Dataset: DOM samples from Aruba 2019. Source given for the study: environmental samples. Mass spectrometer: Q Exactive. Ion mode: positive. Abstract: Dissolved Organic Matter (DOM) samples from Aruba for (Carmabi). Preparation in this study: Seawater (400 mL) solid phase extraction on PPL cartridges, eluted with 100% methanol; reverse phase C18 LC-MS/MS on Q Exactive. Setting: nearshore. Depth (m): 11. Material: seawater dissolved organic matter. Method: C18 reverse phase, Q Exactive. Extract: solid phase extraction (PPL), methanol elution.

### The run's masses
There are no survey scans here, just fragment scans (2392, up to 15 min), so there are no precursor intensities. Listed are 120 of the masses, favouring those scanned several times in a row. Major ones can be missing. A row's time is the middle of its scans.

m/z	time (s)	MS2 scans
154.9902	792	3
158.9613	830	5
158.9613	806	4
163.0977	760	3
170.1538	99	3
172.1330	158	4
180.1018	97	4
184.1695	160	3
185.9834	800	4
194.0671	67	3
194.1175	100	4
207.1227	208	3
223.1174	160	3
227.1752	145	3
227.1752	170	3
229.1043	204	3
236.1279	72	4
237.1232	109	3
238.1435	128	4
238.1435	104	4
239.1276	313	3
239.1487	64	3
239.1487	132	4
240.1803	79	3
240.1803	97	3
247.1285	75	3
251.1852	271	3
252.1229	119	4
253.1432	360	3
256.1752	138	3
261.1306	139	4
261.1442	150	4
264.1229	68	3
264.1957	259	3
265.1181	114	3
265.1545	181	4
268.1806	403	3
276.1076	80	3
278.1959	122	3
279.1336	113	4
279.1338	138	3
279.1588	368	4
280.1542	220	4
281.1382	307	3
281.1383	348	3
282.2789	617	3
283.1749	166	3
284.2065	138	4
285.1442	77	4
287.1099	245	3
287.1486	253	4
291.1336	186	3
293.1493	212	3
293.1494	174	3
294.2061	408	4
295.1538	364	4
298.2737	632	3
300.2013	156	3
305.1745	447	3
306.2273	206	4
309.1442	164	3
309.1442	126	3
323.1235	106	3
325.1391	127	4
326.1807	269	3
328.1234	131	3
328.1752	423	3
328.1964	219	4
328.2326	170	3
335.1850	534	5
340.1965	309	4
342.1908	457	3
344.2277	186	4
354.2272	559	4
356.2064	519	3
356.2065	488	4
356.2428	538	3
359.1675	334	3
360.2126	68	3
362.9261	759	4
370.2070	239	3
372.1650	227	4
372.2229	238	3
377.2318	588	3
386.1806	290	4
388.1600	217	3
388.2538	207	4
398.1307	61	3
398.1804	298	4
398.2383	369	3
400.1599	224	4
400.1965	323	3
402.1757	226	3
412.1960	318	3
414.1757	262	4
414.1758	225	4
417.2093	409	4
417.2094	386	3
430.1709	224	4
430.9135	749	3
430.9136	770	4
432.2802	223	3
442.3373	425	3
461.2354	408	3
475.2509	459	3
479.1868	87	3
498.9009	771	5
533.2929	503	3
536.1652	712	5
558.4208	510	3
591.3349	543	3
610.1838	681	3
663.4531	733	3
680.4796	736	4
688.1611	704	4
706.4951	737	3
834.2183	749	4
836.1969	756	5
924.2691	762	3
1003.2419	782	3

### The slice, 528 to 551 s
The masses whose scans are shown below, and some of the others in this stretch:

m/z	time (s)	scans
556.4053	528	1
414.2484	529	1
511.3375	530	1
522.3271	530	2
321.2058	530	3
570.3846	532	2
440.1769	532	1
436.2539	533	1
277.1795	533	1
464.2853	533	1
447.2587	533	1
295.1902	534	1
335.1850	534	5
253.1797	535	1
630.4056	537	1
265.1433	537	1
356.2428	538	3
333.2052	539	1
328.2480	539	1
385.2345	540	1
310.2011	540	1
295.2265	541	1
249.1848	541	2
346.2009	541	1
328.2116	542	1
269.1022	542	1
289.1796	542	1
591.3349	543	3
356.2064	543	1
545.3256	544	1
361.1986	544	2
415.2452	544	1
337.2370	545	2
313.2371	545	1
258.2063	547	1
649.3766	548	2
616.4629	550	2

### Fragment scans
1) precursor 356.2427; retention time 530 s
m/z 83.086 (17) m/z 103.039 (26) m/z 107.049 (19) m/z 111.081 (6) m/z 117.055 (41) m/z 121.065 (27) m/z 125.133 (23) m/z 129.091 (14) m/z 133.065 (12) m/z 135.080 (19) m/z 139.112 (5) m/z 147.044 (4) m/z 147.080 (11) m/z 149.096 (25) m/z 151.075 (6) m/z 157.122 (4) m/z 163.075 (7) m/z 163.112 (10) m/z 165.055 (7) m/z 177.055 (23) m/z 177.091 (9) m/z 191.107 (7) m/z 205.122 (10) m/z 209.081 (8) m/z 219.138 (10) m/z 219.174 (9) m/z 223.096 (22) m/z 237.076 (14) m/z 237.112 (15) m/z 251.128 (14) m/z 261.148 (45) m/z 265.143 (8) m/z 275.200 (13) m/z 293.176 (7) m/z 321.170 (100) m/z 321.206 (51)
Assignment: Likely formula C19H30O5 ([M+NH4]+, ion C19H34NO5+).
Peak formulas, by exact mass: m/z 321.206 C19H29O4+ loss of H2O + NH3; m/z 293.176 C17H25O4+; m/z 275.200 C18H27O2+; m/z 261.148 C16H21O3+; m/z 191.107 C12H15O2+; m/z 177.091 C11H13O2+; m/z 177.055 C10H9O3+; m/z 165.055 C9H9O3+; m/z 163.112 C11H15O+ loss of C8H19NO4; m/z 163.075 C10H11O2+; m/z 151.075 C9H11O2+; m/z 149.096 C10H13O+; m/z 147.080 C10H11O+; m/z 147.044 C9H7O2+; m/z 139.112 C9H15O+; m/z 135.080 C9H11O+; m/z 133.065 C9H9O+; m/z 129.091 C7H13O2+; m/z 125.133 C9H17+; m/z 121.065 C8H9O+; m/z 117.055 C5H9O3+; m/z 111.081 C7H11O+; m/z 107.049 C7H7O+; m/z 103.039 C4H7O3+; m/z 83.086 C6H11+

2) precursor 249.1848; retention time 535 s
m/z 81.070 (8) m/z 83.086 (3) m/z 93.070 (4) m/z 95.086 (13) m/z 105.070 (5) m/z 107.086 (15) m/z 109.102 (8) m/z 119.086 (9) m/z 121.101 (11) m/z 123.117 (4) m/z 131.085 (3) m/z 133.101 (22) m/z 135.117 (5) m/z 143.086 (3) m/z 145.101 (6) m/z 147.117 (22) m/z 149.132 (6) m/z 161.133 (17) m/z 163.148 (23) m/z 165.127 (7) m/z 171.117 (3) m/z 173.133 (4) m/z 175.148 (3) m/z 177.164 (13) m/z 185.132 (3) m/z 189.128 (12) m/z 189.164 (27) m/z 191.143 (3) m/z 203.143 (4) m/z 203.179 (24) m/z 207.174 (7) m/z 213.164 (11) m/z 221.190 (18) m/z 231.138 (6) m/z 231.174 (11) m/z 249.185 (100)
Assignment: The ion is C16H25O2+.
Peak formulas, by exact mass: m/z 249.185 C16H25O2+ (precursor); m/z 231.174 C16H23O+ loss of H2O; m/z 221.190 C15H25O+ loss of CO; m/z 213.164 C16H21+ loss of 2 H2O; m/z 207.174 C14H23O+ loss of C2H2O; m/z 203.179 C15H23+ loss of CH2O2; m/z 203.143 C14H19O+ loss of C2H6O; m/z 191.143 C13H19O+ loss of C3H6O; m/z 189.164 C14H21+ loss of C2H4O2; m/z 189.128 C13H17O+ loss of C3H8O; m/z 185.132 C14H17+; m/z 177.164 C13H21+ loss of C3H4O2; m/z 175.148 C13H19+ loss of C3H6O2; m/z 173.133 C13H17+ loss of C3H8O2; m/z 171.117 C13H15+; m/z 165.127 C11H17O+ loss of C5H8O; m/z 163.148 C12H19+ loss of C4H6O2; m/z 161.133 C12H17+ loss of C4H8O2; m/z 149.132 C11H17+ loss of C5H8O2; m/z 147.117 C11H15+ loss of C5H10O2; m/z 145.101 C11H13+ loss of C5H12O2; m/z 135.117 C10H15+ loss of C6H10O2; m/z 133.101 C10H13+ loss of C6H12O2; m/z 131.085 C10H11+ loss of C6H14O2; m/z 123.117 C9H15+ loss of C7H10O2; m/z 121.101 C9H13+ loss of C7H12O2; m/z 119.086 C9H11+ loss of C7H14O2; m/z 109.102 C8H13+ loss of C8H12O2; m/z 107.086 C8H11+ loss of C8H14O2; m/z 105.070 C8H9+ loss of C8H16O2; m/z 95.086 C7H11+ loss of C9H14O2; m/z 93.070 C7H9+ loss of C9H16O2; m/z 83.086 C6H11+ loss of C10H14O2; m/z 81.070 C6H9+ loss of C10H16O2

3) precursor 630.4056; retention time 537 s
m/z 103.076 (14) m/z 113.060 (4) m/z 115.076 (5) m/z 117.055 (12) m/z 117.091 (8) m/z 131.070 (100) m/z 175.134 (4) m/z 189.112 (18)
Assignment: Ion formula probably C29H60NO13+.
Peak formulas, by exact mass: m/z 189.112 C9H17O4+; m/z 131.070 C6H11O3+; m/z 117.091 C6H13O2+; m/z 117.055 C5H9O3+; m/z 115.076 C6H11O2+; m/z 103.076 C5H11O2+

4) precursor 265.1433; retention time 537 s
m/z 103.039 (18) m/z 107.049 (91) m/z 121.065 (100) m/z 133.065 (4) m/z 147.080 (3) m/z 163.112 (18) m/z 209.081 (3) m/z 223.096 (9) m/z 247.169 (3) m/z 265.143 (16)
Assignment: The ion is C15H21O4+.
Peak formulas, by exact mass: m/z 265.143 C15H21O4+ (precursor); m/z 223.096 C12H15O4+ loss of C3H6; m/z 163.112 C11H15O+ loss of C4H6O3; m/z 133.065 C9H9O+ loss of C6H12O3; m/z 121.065 C8H9O+ loss of C7H12O3; m/z 107.049 C7H7O+ loss of C8H14O3; m/z 103.039 C4H7O3+ loss of C11H14O

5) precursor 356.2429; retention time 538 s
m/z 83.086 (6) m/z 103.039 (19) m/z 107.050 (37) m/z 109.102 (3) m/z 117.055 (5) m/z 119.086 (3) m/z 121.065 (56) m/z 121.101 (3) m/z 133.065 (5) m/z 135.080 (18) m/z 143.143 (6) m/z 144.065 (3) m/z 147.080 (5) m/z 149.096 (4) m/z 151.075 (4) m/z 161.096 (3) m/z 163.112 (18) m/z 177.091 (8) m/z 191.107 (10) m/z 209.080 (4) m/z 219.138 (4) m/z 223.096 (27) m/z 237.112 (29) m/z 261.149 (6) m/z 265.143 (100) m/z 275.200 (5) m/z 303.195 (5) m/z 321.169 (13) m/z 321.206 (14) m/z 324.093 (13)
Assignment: Likely formula C19H30O5 ([M+NH4]+, ion C19H34NO5+). Much of the strong signal is not assigned to this ion.

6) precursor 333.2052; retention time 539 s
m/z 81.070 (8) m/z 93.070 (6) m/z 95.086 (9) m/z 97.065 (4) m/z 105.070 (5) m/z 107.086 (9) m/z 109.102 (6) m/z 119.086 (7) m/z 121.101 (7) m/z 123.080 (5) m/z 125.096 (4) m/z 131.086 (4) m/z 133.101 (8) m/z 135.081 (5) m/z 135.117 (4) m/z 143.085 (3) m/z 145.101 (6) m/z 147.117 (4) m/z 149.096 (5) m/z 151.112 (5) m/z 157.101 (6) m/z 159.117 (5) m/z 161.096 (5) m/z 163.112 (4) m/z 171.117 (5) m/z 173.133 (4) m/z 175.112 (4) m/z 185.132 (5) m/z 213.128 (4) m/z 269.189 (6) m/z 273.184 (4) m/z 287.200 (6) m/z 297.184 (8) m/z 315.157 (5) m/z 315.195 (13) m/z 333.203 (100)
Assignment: Precursor loses H2O to 315.195, 2 H2O to 297.184, CH2O2 to 287.200, CH2O2 + H2O to 269.189. Fragments with one fitting formula: 173.133 C13H17+, 171.117 C13H15+, 163.112 C11H15O+, 161.096 C11H13O+, 159.117 C12H15+, 157.101 C12H13+, 151.112 C10H15O+, 147.117 C11H15+, 145.101 C11H13+, 135.117 C10H15+, 135.081 C9H11O+, 133.101 C10H13+, 131.086 C10H11+, 125.096 C8H13O+, 123.080 C8H11O+, 121.101 C9H13+, 119.086 C9H11+, 109.102 C8H13+, 107.086 C8H11+, 105.070 C8H9+, 97.065 C6H9O+, 95.086 C7H11+, 93.070 C7H9+, 81.070 C6H9+.

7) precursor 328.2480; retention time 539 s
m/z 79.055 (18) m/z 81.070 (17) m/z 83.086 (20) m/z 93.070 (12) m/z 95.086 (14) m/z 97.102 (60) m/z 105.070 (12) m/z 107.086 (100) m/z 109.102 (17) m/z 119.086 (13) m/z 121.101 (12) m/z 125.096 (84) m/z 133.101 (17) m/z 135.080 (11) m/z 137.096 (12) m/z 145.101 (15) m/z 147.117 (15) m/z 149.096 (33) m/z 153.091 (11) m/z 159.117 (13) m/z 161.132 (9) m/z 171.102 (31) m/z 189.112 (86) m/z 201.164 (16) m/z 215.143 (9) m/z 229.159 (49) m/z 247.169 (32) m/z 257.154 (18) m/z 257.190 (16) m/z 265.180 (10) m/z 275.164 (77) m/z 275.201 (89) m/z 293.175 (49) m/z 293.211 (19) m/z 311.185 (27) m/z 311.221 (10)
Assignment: Likely formula C18H30O4 ([M+NH4]+, ion C18H34NO4+).
Peak formulas, by exact mass: m/z 311.221 C18H31O4+ loss of NH3; m/z 293.211 C18H29O3+ loss of H2O + NH3; m/z 275.201 C18H27O2+ loss of 2 H2O + NH3; m/z 265.180 C16H25O3+; m/z 257.190 C18H25O+; m/z 247.169 C16H23O2+; m/z 229.159 C16H21O+; m/z 215.143 C15H19O+; m/z 201.164 C15H21+; m/z 189.112 C9H17O4+ loss of C9H17N; m/z 171.102 C9H15O3+ loss of C9H19NO; m/z 161.132 C12H17+; m/z 159.117 C12H15+; m/z 153.091 C9H13O2+ loss of C9H21NO2; m/z 149.096 C10H13O+; m/z 147.117 C11H15+; m/z 145.101 C11H13+; m/z 137.096 C9H13O+ loss of C9H21NO3; m/z 135.080 C9H11O+; m/z 133.101 C10H13+; m/z 125.096 C8H13O+; m/z 121.101 C9H13+; m/z 119.086 C9H11+; m/z 109.102 C8H13+; m/z 107.086 C8H11+; m/z 105.070 C8H9+; m/z 97.102 C7H13+; m/z 95.086 C7H11+; m/z 93.070 C7H9+; m/z 83.086 C6H11+; m/z 81.070 C6H9+; m/z 79.055 C6H7+

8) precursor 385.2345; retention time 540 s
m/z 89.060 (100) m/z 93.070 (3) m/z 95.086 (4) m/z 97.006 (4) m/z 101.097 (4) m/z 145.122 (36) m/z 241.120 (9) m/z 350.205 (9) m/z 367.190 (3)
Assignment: Formula candidates: C17H38O7P+, score 0.31; C22H34NaO4+, score 0.09. Fragments with one fitting formula: 145.122 C8H17O2+, 89.060 C4H9O2+. Possible markers: 89.060 (polyethylene glycol unit).

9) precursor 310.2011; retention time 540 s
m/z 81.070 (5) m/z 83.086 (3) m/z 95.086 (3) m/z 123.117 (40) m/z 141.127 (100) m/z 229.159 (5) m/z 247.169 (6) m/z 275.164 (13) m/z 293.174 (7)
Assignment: The ion is C17H28NO4+.
Peak formulas, by exact mass: m/z 275.164 C17H23O3+ loss of H2O + NH3; m/z 247.169 C16H23O2+ loss of CH5NO2; m/z 229.159 C16H21O+; m/z 141.127 C9H17O+ loss of C8H11NO3; m/z 123.117 C9H15+ loss of C8H13NO4; m/z 81.070 C6H9+

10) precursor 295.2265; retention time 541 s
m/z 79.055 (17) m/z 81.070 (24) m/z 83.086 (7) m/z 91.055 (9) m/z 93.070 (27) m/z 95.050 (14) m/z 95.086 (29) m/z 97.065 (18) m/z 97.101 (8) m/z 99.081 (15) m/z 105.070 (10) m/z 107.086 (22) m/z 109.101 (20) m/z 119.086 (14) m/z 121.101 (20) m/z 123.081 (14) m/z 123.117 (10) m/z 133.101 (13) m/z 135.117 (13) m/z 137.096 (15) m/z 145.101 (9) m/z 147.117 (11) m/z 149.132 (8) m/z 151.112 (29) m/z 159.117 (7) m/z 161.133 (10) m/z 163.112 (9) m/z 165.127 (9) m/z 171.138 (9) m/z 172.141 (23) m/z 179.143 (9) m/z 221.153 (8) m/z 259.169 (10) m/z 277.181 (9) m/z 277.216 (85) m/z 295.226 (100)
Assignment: The ion is C18H31O3+.
Peak formulas, by exact mass: m/z 295.226 C18H31O3+ (precursor); m/z 277.216 C18H29O2+ loss of H2O; m/z 221.153 C14H21O2+ loss of C4H10O; m/z 179.143 C12H19O+ loss of C6H12O2; m/z 171.138 C10H19O2+ loss of C8H12O; m/z 165.127 C11H17O+ loss of C7H14O2; m/z 163.112 C11H15O+ loss of C7H16O2; m/z 161.133 C12H17+ loss of C6H14O3; m/z 159.117 C12H15+; m/z 151.112 C10H15O+ loss of C8H16O2; m/z 149.132 C11H17+ loss of C7H14O3; m/z 147.117 C11H15+ loss of C7H16O3; m/z 145.101 C11H13+; m/z 137.096 C9H13O+ loss of C9H18O2; m/z 135.117 C10H15+ loss of C8H16O3; m/z 133.101 C10H13+ loss of C8H18O3; m/z 123.117 C9H15+ loss of C9H16O3; m/z 123.081 C8H11O+ loss of C10H20O2; m/z 121.101 C9H13+ loss of C9H18O3; m/z 119.086 C9H11+ loss of C9H20O3; m/z 109.101 C8H13+ loss of C10H18O3; m/z 107.086 C8H11+ loss of C10H20O3; m/z 105.070 C8H9+ loss of C10H22O3; m/z 99.081 C6H11O+ loss of C12H20O2; m/z 97.101 C7H13+ loss of C11H18O3; m/z 97.065 C6H9O+ loss of C12H22O2; m/z 95.086 C7H11+; m/z 95.050 C6H7O+; m/z 93.070 C7H9+; m/z 91.055 C7H7+; m/z 83.086 C6H11+; m/z 81.070 C6H9+; m/z 79.055 C6H7+

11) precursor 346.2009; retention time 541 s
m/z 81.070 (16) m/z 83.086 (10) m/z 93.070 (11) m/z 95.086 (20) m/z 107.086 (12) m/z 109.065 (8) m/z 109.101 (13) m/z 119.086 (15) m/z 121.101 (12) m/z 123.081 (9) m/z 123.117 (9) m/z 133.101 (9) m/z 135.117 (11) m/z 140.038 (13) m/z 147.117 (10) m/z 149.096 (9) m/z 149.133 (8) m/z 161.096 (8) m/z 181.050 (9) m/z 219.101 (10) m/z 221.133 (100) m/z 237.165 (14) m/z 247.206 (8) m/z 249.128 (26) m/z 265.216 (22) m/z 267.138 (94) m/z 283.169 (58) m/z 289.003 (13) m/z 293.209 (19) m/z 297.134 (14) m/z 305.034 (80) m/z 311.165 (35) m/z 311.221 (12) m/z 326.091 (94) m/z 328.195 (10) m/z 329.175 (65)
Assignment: The ion is C20H28NO4+.
Peak formulas, by exact mass: m/z 329.175 C20H25O4+ loss of NH3; m/z 311.165 C20H23O3+ loss of H2O + NH3; m/z 283.169 C19H23O2+ loss of CH5NO2; m/z 267.138 C18H19O2+; m/z 249.128 C18H17O+; m/z 247.206 C17H27O+ loss of C3HNO3; m/z 221.133 C17H17+; m/z 219.101 C13H15O3+ loss of C7H13NO; m/z 181.050 C9H9O4+ loss of C11H19N; m/z 161.096 C11H13O+ loss of C9H15NO3; m/z 149.133 C11H17+ loss of C9H11NO4; m/z 149.096 C10H13O+ loss of C10H15NO3; m/z 147.117 C11H15+ loss of C9H13NO4; m/z 135.117 C10H15+; m/z 133.101 C10H13+; m/z 123.117 C9H15+; m/z 123.081 C8H11O+; m/z 121.101 C9H13+; m/z 119.086 C9H11+; m/z 109.101 C8H13+; m/z 109.065 C7H9O+; m/z 107.086 C8H11+; m/z 95.086 C7H11+; m/z 93.070 C7H9+; m/z 83.086 C6H11+; m/z 81.070 C6H9+

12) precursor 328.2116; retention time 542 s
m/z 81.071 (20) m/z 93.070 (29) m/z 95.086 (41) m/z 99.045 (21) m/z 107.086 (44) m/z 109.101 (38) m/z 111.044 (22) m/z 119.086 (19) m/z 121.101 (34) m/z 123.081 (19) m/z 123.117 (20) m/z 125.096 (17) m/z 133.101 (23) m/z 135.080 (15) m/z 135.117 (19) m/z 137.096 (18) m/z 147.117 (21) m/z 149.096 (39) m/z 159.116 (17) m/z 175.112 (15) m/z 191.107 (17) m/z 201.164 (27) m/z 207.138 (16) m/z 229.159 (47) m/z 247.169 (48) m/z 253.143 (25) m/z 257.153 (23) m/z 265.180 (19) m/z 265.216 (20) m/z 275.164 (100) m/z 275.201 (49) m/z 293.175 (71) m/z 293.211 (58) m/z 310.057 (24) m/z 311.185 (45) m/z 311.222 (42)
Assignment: Likely formula C17H26O5 ([M+NH4]+, ion C17H30NO5+).
Peak formulas, by exact mass: m/z 311.185 C17H27O5+ loss of NH3; m/z 293.175 C17H25O4+ loss of H2O + NH3; m/z 275.164 C17H23O3+ loss of 2 H2O + NH3; m/z 265.180 C16H25O3+ loss of CH5NO2; m/z 257.153 C17H21O2+; m/z 253.143 C14H21O4+ loss of C3H9NO; m/z 247.169 C16H23O2+; m/z 229.159 C16H21O+; m/z 207.138 C13H19O2+ loss of C4H11NO3; m/z 201.164 C15H21+; m/z 175.112 C12H15O+; m/z 159.116 C12H15+; m/z 149.096 C10H13O+ loss of C7H17NO4; m/z 147.117 C11H15+ loss of C6H15NO5; m/z 137.096 C9H13O+ loss of C8H17NO4; m/z 135.117 C10H15+ loss of C7H15NO5; m/z 135.080 C9H11O+ loss of C8H19NO4; m/z 133.101 C10H13+ loss of C7H17NO5; m/z 125.096 C8H13O+; m/z 123.117 C9H15+; m/z 123.081 C8H11O+; m/z 121.101 C9H13+; m/z 119.086 C9H11+; m/z 111.044 C6H7O2+; m/z 109.101 C8H13+; m/z 107.086 C8H11+; m/z 99.045 C5H7O2+; m/z 95.086 C7H11+; m/z 93.070 C7H9+; m/z 81.071 C6H9+

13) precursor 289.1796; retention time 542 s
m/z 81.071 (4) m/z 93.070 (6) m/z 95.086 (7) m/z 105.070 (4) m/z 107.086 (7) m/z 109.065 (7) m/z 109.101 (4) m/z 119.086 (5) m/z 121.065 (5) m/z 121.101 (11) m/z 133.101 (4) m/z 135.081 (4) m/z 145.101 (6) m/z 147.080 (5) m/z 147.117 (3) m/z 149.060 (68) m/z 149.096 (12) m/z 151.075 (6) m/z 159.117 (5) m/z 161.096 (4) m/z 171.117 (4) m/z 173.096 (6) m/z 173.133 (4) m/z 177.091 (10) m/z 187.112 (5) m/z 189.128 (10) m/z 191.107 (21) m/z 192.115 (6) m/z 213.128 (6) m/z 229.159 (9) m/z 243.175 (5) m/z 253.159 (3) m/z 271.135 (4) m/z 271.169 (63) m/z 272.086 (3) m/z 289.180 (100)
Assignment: The ion is C18H25O3+.
Peak formulas, by exact mass: m/z 289.180 C18H25O3+ (precursor); m/z 271.169 C18H23O2+ loss of H2O; m/z 253.159 C18H21O+ loss of 2 H2O; m/z 243.175 C17H23O+ loss of CH2O2; m/z 229.159 C16H21O+ loss of C2H4O2; m/z 213.128 C15H17O+ loss of C3H8O2; m/z 191.107 C12H15O2+ loss of C6H10O; m/z 189.128 C13H17O+ loss of C5H8O2; m/z 187.112 C13H15O+ loss of C5H10O2; m/z 177.091 C11H13O2+ loss of C7H12O; m/z 173.133 C13H17+ loss of C5H8O3; m/z 173.096 C12H13O+ loss of C6H12O2; m/z 171.117 C13H15+ loss of C5H10O3; m/z 161.096 C11H13O+ loss of C7H12O2; m/z 159.117 C12H15+ loss of C6H10O3; m/z 151.075 C9H11O2+ loss of C9H14O; m/z 149.096 C10H13O+ loss of C8H12O2; m/z 149.060 C9H9O2+ loss of C9H16O; m/z 147.117 C11H15+ loss of C7H10O3; m/z 147.080 C10H11O+ loss of C8H14O2; m/z 145.101 C11H13+ loss of C7H12O3; m/z 135.081 C9H11O+ loss of C9H14O2; m/z 133.101 C10H13+ loss of C8H12O3; m/z 121.101 C9H13+ loss of C9H12O3; m/z 121.065 C8H9O+ loss of C10H16O2; m/z 119.086 C9H11+ loss of C9H14O3; m/z 109.101 C8H13+ loss of C10H12O3; m/z 109.065 C7H9O+ loss of C11H16O2; m/z 107.086 C8H11+ loss of C10H14O3; m/z 105.070 C8H9+ loss of C10H16O3; m/z 95.086 C7H11+ loss of C11H14O3; m/z 93.070 C7H9+ loss of C11H16O3; m/z 81.071 C6H9+

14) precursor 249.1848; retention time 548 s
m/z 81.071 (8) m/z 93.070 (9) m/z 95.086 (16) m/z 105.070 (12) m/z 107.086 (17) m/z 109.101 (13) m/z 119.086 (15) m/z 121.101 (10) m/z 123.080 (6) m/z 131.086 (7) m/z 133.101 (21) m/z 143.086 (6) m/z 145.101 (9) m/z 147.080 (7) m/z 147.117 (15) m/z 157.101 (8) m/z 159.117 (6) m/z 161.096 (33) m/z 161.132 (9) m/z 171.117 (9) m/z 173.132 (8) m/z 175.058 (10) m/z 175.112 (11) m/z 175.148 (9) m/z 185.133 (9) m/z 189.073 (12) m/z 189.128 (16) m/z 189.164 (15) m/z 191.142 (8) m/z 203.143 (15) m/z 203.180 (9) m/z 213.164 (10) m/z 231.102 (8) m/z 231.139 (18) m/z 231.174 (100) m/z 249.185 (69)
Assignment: The ion is C16H25O2+.
Peak formulas, by exact mass: m/z 249.185 C16H25O2+ (precursor); m/z 231.174 C16H23O+ loss of H2O; m/z 213.164 C16H21+ loss of 2 H2O; m/z 203.180 C15H23+ loss of CH2O2; m/z 203.143 C14H19O+ loss of C2H6O; m/z 191.142 C13H19O+ loss of C3H6O; m/z 189.164 C14H21+ loss of C2H4O2; m/z 189.128 C13H17O+ loss of C3H8O; m/z 185.133 C14H17+; m/z 175.148 C13H19+ loss of C3H6O2; m/z 175.112 C12H15O+ loss of C4H10O; m/z 173.132 C13H17+ loss of C3H8O2; m/z 171.117 C13H15+; m/z 161.132 C12H17+ loss of C4H8O2; m/z 161.096 C11H13O+ loss of C5H12O; m/z 159.117 C12H15+ loss of C4H10O2; m/z 147.117 C11H15+ loss of C5H10O2; m/z 147.080 C10H11O+ loss of C6H14O; m/z 145.101 C11H13+ loss of C5H12O2; m/z 133.101 C10H13+ loss of C6H12O2; m/z 131.086 C10H11+ loss of C6H14O2; m/z 123.080 C8H11O+ loss of C8H14O; m/z 121.101 C9H13+ loss of C7H12O2; m/z 119.086 C9H11+ loss of C7H14O2; m/z 109.101 C8H13+ loss of C8H12O2; m/z 107.086 C8H11+ loss of C8H14O2; m/z 105.070 C8H9+ loss of C8H16O2; m/z 95.086 C7H11+ loss of C9H14O2; m/z 93.070 C7H9+ loss of C9H16O2; m/z 81.071 C6H9+ loss of C10H16O2

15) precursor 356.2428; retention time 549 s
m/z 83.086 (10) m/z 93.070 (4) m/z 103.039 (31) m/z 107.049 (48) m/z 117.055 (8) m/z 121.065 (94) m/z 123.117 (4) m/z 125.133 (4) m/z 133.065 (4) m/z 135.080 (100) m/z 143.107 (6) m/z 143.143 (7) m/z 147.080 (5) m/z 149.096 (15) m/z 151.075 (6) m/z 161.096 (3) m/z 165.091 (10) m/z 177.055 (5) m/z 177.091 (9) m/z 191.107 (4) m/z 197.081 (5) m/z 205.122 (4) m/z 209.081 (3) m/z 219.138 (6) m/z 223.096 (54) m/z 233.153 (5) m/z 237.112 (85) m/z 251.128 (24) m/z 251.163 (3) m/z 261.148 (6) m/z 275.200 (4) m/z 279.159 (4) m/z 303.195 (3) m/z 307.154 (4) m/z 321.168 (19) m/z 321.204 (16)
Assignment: Likely formula C19H30O5 ([M+NH4]+, ion C19H34NO5+).
Peak formulas, by exact mass: m/z 275.200 C18H27O2+; m/z 261.148 C16H21O3+; m/z 197.081 C10H13O4+ loss of C9H21NO; m/z 191.107 C12H15O2+; m/z 177.091 C11H13O2+; m/z 177.055 C10H9O3+; m/z 165.091 C10H13O2+ loss of C9H21NO3; m/z 151.075 C9H11O2+; m/z 149.096 C10H13O+; m/z 147.080 C10H11O+; m/z 143.143 C9H19O+; m/z 143.107 C8H15O2+; m/z 135.080 C9H11O+; m/z 121.065 C8H9O+; m/z 117.055 C5H9O3+; m/z 107.049 C7H7O+; m/z 103.039 C4H7O3+; m/z 93.070 C7H9+; m/z 83.086 C6H11+

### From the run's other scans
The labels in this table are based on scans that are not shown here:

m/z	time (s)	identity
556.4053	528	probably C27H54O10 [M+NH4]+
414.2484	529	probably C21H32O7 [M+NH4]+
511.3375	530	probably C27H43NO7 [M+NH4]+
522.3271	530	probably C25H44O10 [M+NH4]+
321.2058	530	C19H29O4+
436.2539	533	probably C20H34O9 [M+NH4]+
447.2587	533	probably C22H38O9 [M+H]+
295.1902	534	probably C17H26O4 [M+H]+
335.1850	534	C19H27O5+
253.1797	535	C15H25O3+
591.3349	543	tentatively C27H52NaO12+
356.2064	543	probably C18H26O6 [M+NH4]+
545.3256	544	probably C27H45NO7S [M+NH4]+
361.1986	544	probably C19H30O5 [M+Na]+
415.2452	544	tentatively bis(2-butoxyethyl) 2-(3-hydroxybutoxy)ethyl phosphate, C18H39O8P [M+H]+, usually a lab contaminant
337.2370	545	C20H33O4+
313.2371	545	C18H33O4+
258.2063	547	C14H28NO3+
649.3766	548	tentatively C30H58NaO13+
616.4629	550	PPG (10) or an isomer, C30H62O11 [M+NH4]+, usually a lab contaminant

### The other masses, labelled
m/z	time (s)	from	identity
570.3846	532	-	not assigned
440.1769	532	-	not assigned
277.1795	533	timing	probably [M+H-H2O]+ of the molecule that gives 295.1902 (C17H26O4)
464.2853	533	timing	probably [M+NH4]+ of the molecule that gives 447.2587 (C22H38O9)
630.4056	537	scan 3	tentatively C29H60NO13+
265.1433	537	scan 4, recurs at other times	C15H21O4+ (perhaps background, or a peak's tail)
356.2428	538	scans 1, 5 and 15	probably C19H30O5 [M+NH4]+
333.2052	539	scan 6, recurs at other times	not assigned (perhaps background, or a peak's tail)
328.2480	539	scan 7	probably C18H30O4 [M+NH4]+
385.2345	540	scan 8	not assigned
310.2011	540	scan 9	C17H28NO4+
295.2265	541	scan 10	C18H31O3+
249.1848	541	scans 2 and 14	C16H25O2+
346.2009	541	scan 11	C20H28NO4+
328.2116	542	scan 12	probably C17H26O5 [M+NH4]+
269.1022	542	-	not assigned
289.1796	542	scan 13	C18H25O3+

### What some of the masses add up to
- At 533 s, 2 masses probably come from one molecule, C22H38O9: 447.2587 [M+H]+ and 464.2853 [M+NH4]+.
- At 534 s, 2 masses probably come from one molecule, C17H26O4: 295.1902 [M+H]+ and 277.1795 [M+H-H2O]+.